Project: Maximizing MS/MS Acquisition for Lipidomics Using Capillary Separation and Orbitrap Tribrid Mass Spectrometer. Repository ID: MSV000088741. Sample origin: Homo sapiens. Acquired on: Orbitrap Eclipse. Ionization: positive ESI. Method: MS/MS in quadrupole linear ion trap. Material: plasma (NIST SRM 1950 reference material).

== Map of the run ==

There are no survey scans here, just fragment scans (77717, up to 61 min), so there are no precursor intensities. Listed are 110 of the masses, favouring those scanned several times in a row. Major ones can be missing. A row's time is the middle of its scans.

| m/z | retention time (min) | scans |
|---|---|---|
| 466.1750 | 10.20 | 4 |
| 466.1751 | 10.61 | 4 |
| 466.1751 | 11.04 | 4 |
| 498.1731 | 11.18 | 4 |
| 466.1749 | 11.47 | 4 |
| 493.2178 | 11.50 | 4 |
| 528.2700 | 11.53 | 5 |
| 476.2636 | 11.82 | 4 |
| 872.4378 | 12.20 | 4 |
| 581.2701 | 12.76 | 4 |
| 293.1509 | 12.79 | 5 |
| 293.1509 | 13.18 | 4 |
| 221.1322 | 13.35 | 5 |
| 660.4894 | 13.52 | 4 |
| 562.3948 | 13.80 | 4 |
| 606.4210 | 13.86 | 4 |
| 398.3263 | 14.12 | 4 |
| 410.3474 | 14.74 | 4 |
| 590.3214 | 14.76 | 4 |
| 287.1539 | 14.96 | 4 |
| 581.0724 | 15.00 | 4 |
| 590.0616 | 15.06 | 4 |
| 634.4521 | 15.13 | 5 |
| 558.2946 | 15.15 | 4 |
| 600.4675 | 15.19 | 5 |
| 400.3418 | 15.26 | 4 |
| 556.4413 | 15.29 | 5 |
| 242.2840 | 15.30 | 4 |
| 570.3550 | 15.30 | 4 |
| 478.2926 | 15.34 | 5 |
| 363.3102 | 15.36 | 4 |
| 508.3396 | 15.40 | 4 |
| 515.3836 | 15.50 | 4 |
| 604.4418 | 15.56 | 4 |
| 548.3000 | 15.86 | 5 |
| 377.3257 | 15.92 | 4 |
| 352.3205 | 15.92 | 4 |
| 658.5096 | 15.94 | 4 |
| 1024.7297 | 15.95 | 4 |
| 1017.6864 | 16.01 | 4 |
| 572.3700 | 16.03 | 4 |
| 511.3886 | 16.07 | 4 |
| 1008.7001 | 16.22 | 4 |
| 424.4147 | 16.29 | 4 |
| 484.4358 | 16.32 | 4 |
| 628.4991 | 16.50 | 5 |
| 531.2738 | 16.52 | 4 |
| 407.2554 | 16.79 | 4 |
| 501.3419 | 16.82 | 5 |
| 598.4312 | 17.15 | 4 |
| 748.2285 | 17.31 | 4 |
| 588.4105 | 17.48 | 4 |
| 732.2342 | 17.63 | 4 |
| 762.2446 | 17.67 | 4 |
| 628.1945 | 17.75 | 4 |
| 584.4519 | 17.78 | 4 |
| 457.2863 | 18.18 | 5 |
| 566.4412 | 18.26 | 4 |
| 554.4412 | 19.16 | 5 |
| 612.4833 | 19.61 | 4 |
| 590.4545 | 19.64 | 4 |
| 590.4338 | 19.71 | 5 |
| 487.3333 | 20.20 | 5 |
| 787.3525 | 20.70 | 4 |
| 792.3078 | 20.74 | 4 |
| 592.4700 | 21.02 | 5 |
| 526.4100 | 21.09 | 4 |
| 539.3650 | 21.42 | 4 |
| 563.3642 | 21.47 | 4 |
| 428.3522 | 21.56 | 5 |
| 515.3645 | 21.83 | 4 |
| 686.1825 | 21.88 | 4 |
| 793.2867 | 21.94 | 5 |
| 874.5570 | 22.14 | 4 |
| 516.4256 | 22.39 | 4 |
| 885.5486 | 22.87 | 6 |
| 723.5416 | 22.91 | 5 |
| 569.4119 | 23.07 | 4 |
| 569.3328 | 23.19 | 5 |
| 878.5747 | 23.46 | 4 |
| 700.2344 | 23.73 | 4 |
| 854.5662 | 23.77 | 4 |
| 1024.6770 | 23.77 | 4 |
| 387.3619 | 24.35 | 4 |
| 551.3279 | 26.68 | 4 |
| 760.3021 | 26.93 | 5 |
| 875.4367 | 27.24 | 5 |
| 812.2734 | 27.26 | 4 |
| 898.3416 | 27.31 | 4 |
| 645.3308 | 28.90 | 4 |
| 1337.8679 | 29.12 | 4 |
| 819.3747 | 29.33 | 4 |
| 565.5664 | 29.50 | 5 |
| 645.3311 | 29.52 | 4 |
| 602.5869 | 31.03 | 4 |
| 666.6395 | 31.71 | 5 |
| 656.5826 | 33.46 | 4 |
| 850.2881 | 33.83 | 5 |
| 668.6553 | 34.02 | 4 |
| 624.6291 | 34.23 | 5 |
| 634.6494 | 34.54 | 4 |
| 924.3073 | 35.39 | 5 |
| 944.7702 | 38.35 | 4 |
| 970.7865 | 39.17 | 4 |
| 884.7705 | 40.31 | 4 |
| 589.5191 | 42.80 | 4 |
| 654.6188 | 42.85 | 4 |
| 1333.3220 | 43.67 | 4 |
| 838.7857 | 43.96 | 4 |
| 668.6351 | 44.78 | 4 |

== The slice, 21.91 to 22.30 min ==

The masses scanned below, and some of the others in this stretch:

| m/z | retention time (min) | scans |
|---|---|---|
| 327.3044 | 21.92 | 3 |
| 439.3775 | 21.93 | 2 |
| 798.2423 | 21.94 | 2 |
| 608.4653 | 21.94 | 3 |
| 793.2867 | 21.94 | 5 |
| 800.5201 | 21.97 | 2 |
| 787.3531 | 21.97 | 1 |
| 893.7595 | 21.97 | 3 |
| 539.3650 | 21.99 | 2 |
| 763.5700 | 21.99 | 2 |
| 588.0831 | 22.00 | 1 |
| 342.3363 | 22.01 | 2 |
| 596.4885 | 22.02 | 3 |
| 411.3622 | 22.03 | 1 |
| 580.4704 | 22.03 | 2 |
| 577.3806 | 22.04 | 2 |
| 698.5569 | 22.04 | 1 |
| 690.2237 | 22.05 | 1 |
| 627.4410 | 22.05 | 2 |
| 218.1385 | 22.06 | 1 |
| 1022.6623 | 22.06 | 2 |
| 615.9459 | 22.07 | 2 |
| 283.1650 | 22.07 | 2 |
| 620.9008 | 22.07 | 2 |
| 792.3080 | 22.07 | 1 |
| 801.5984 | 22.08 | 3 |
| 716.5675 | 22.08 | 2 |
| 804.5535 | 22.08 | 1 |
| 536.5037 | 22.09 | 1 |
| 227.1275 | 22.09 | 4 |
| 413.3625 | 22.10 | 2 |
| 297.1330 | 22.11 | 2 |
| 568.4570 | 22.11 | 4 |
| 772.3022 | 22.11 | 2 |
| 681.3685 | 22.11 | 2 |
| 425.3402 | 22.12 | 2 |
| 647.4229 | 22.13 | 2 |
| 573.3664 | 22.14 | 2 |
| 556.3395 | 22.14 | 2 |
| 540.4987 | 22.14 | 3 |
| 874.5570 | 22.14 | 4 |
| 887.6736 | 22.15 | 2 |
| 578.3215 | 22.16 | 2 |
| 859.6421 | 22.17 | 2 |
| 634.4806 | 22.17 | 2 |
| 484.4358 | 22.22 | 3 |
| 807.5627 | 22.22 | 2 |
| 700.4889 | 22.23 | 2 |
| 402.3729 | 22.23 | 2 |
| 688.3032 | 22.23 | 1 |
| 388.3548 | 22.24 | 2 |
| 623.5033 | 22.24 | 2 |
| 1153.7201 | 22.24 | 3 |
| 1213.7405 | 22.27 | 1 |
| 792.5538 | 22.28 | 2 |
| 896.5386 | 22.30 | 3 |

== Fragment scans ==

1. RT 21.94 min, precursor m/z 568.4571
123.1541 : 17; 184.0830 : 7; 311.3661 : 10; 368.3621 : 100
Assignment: Tentative composition C33H62NO6+. This scan alone may not settle the call.

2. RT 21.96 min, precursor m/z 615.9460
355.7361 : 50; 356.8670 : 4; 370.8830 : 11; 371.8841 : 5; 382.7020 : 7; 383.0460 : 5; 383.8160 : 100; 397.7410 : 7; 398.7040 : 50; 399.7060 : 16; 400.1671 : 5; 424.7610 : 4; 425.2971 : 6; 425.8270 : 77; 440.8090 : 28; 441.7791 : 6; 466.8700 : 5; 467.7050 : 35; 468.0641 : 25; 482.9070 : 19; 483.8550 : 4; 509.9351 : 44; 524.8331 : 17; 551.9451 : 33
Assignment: Reads as inorganic or metal-containing ion. Estimated probability 0.65.

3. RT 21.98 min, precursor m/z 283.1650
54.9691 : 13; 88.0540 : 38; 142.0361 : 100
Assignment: Tentative composition C14H23N2O4+. This scan alone may not settle the call. Estimated probability 0.73.
Possible structures for C7H11NO2 [2M+H]+ (probability): 1-morpholin-4-ylprop-2-en-1-one, C=CC(=O)N1CCOCC1 0.24 | something else 0.76

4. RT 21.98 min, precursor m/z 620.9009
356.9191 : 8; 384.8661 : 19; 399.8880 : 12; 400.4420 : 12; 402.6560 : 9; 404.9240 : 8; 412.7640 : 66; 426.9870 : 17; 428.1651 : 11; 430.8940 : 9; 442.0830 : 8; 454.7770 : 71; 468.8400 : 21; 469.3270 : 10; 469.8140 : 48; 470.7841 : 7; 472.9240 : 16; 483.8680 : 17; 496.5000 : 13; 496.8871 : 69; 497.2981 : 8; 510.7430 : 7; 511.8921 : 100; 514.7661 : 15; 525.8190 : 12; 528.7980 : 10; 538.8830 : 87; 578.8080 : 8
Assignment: Reads as inorganic or metal-containing ion. Estimated probability 0.65.

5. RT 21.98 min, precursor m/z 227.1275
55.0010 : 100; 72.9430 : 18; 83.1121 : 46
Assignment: Composition C12H19O4+; not identified further. This scan alone may not settle the call. Much of the strong signal is not assigned to this ion.

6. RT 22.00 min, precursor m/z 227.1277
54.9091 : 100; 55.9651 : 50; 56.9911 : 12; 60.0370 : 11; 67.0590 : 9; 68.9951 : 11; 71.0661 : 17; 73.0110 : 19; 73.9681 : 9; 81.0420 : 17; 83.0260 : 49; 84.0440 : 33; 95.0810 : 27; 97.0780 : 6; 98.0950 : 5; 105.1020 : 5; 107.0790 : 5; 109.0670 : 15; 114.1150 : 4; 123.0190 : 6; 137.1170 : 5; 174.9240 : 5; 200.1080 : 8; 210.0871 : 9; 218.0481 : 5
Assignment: Composition C12H19O4+; not identified further. This scan alone may not settle the call. Much of the strong signal is not assigned to this ion.

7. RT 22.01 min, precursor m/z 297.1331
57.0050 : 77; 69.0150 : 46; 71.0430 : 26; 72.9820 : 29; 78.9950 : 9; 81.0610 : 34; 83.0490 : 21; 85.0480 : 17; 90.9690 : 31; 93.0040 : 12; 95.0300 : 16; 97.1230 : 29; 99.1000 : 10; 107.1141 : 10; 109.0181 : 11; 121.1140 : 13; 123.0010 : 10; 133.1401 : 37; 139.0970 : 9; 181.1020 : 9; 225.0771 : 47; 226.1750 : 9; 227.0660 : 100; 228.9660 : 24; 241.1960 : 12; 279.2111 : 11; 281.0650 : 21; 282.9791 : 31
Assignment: Not annotated.

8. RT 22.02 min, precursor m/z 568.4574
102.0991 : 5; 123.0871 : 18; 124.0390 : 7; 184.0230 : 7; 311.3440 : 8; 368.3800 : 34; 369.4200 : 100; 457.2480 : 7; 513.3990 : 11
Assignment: Tentative composition C33H62NO6+. This scan alone may not settle the call.

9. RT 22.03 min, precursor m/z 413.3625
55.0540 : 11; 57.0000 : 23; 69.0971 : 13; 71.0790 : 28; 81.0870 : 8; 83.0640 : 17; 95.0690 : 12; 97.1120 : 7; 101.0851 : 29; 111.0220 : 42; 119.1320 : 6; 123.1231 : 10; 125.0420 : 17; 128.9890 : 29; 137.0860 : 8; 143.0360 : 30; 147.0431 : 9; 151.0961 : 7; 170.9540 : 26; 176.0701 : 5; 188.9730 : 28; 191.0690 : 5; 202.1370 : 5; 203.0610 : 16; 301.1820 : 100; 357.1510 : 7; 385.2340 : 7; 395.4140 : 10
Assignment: Composition C25H49O4+; not identified further. This scan alone may not settle the call.

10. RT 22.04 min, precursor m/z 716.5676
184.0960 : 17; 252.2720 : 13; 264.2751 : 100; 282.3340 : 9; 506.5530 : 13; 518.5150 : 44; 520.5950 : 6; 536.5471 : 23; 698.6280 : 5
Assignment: Composition C40H78NO9+; not identified further. This scan alone may not settle the call. Much of the strong signal is not assigned to this ion.

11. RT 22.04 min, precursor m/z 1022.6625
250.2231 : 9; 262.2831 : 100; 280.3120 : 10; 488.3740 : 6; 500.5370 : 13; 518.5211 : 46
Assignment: Tentative composition C52H96NO18+. This scan alone may not settle the call. Much of the strong signal is not assigned to this ion.

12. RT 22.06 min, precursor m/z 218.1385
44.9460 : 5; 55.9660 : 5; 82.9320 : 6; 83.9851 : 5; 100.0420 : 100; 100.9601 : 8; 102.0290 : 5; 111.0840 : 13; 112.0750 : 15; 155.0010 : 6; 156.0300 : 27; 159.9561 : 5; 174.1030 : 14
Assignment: Tentative composition C10H20NO4+. Much of the strong signal is not assigned to this ion.

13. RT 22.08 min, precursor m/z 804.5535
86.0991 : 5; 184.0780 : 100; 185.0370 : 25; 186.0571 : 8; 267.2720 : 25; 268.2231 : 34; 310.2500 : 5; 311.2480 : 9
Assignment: Composition C46H79NO8P+; not identified further. Much of the strong signal is not assigned to this ion.

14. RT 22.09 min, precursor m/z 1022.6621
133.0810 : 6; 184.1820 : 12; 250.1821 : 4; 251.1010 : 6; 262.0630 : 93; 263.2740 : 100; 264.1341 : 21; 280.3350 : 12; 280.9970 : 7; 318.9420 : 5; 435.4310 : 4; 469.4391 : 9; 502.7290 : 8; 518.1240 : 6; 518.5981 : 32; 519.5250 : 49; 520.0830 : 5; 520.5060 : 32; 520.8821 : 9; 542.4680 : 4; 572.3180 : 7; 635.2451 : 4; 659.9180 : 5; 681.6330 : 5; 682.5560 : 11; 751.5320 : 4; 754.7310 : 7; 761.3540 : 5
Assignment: Composition C52H96NO18+; not identified further. This scan alone may not settle the call.

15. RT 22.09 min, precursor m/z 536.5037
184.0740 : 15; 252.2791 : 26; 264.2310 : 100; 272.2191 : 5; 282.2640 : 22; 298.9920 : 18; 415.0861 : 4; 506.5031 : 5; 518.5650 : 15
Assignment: Tentative composition C34H66NO3+. Estimated probability 0.57.

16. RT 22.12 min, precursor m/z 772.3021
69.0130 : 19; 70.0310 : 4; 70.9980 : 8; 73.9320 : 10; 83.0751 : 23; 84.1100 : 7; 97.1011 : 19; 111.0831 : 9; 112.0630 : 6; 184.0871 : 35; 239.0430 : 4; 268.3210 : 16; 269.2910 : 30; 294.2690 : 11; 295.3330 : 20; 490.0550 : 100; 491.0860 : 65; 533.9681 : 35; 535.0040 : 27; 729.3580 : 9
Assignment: Tentative composition C35H50NO18+.

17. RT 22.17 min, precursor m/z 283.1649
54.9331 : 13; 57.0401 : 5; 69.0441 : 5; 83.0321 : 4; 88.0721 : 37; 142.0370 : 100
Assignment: Tentative composition C14H23N2O4+. This scan alone may not settle the call. Estimated probability 0.73.
Possible structures for C7H11NO2 [2M+H]+ (probability): 1-morpholin-4-ylprop-2-en-1-one, C=CC(=O)N1CCOCC1 0.24 | something else 0.76

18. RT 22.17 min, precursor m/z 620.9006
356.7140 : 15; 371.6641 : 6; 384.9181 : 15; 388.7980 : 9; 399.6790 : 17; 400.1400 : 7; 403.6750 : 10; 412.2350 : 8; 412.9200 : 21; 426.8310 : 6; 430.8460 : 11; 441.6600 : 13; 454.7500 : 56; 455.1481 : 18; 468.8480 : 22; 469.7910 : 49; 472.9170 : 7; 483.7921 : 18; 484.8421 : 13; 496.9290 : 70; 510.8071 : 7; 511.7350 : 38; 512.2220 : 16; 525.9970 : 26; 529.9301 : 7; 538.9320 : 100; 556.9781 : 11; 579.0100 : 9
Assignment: Reads as inorganic or metal-containing ion. Estimated probability 0.65.

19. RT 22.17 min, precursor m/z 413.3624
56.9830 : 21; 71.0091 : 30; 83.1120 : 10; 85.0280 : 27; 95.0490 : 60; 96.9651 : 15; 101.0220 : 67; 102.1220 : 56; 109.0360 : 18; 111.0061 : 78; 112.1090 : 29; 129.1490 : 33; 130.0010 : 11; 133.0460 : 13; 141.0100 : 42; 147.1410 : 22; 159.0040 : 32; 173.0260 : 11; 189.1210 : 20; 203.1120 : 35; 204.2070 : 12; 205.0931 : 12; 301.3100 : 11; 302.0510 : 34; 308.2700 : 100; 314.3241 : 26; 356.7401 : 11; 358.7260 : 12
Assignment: Tentative composition C25H49O4+. Much of the strong signal is not assigned to this ion.

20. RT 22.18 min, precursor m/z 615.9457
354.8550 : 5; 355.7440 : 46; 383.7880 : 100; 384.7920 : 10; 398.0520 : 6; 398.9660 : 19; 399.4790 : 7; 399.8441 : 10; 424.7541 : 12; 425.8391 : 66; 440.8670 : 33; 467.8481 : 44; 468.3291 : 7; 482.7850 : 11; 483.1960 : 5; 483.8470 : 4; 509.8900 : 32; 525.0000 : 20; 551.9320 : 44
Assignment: Reads as inorganic or metal-containing ion. Estimated probability 0.65.

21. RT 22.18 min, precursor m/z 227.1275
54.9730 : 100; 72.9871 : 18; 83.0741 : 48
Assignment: Composition C12H19O4+; not identified further. This scan alone may not settle the call. Much of the strong signal is not assigned to this ion.

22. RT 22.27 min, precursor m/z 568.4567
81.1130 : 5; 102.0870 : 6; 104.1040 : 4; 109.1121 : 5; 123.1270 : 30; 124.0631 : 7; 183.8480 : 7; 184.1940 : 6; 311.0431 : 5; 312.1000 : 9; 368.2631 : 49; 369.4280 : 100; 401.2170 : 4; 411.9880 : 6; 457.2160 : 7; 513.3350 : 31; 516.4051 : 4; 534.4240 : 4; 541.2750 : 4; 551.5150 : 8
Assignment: Tentative composition C33H62NO6+. This scan alone may not settle the call. Much of the strong signal is not assigned to this ion.

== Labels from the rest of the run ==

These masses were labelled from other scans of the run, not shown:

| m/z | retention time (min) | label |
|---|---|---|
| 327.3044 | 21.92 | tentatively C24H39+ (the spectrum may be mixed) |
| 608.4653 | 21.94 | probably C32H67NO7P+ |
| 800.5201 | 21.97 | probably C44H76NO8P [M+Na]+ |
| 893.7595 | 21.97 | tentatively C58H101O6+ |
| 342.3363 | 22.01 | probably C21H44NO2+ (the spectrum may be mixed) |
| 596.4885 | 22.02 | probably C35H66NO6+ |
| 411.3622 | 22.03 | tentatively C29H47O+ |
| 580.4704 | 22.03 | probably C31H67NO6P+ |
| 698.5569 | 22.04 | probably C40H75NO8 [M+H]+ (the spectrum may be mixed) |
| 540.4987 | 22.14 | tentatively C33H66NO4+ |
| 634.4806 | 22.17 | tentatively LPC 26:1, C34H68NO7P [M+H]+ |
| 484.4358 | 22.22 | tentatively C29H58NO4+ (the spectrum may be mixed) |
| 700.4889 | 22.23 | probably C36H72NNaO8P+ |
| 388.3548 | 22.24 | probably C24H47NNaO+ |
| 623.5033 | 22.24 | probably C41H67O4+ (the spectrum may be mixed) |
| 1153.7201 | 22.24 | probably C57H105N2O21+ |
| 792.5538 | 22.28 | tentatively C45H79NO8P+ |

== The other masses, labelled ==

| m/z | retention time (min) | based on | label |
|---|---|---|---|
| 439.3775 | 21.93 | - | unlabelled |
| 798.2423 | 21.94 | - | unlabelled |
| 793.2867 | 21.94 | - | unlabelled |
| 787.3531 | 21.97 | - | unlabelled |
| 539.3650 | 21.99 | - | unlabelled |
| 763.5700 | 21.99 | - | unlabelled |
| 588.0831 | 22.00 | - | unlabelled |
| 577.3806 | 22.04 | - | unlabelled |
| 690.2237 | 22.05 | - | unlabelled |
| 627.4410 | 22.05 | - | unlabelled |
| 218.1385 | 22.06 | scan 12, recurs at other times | tentatively C10H20NO4+ (the spectrum may be mixed) (perhaps background, or a peak's tail) |
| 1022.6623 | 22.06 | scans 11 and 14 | tentatively C52H96NO18+ (the spectrum may be mixed) |
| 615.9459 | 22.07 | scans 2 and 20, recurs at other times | probably an inorganic or metal-containing ion (perhaps background, or a peak's tail) |
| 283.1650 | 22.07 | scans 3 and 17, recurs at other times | tentatively C14H23N2O4+ (perhaps background, or a peak's tail) |
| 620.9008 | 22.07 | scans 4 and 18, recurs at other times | probably an inorganic or metal-containing ion (perhaps background, or a peak's tail) |
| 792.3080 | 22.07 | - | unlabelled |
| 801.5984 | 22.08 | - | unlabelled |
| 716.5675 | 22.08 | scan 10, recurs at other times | probably C40H78NO9+ (the spectrum may be mixed) (perhaps background, or a peak's tail) |
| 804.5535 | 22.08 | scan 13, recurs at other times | probably C46H79NO8P+ (the spectrum may be mixed) (perhaps background, or a peak's tail) |
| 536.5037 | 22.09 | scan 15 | tentatively C34H66NO3+ |
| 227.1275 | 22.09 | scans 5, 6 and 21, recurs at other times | probably C12H19O4+ (the spectrum may be mixed) (perhaps background, or a peak's tail) |
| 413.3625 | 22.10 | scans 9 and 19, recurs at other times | probably C25H49O4+ (perhaps background, or a peak's tail) |
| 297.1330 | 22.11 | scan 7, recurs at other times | unlabelled (perhaps background, or a peak's tail) |
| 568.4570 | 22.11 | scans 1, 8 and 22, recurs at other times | tentatively C33H62NO6+ (perhaps background, or a peak's tail) |
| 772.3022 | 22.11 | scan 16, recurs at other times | tentatively C35H50NO18+ (perhaps background, or a peak's tail) |
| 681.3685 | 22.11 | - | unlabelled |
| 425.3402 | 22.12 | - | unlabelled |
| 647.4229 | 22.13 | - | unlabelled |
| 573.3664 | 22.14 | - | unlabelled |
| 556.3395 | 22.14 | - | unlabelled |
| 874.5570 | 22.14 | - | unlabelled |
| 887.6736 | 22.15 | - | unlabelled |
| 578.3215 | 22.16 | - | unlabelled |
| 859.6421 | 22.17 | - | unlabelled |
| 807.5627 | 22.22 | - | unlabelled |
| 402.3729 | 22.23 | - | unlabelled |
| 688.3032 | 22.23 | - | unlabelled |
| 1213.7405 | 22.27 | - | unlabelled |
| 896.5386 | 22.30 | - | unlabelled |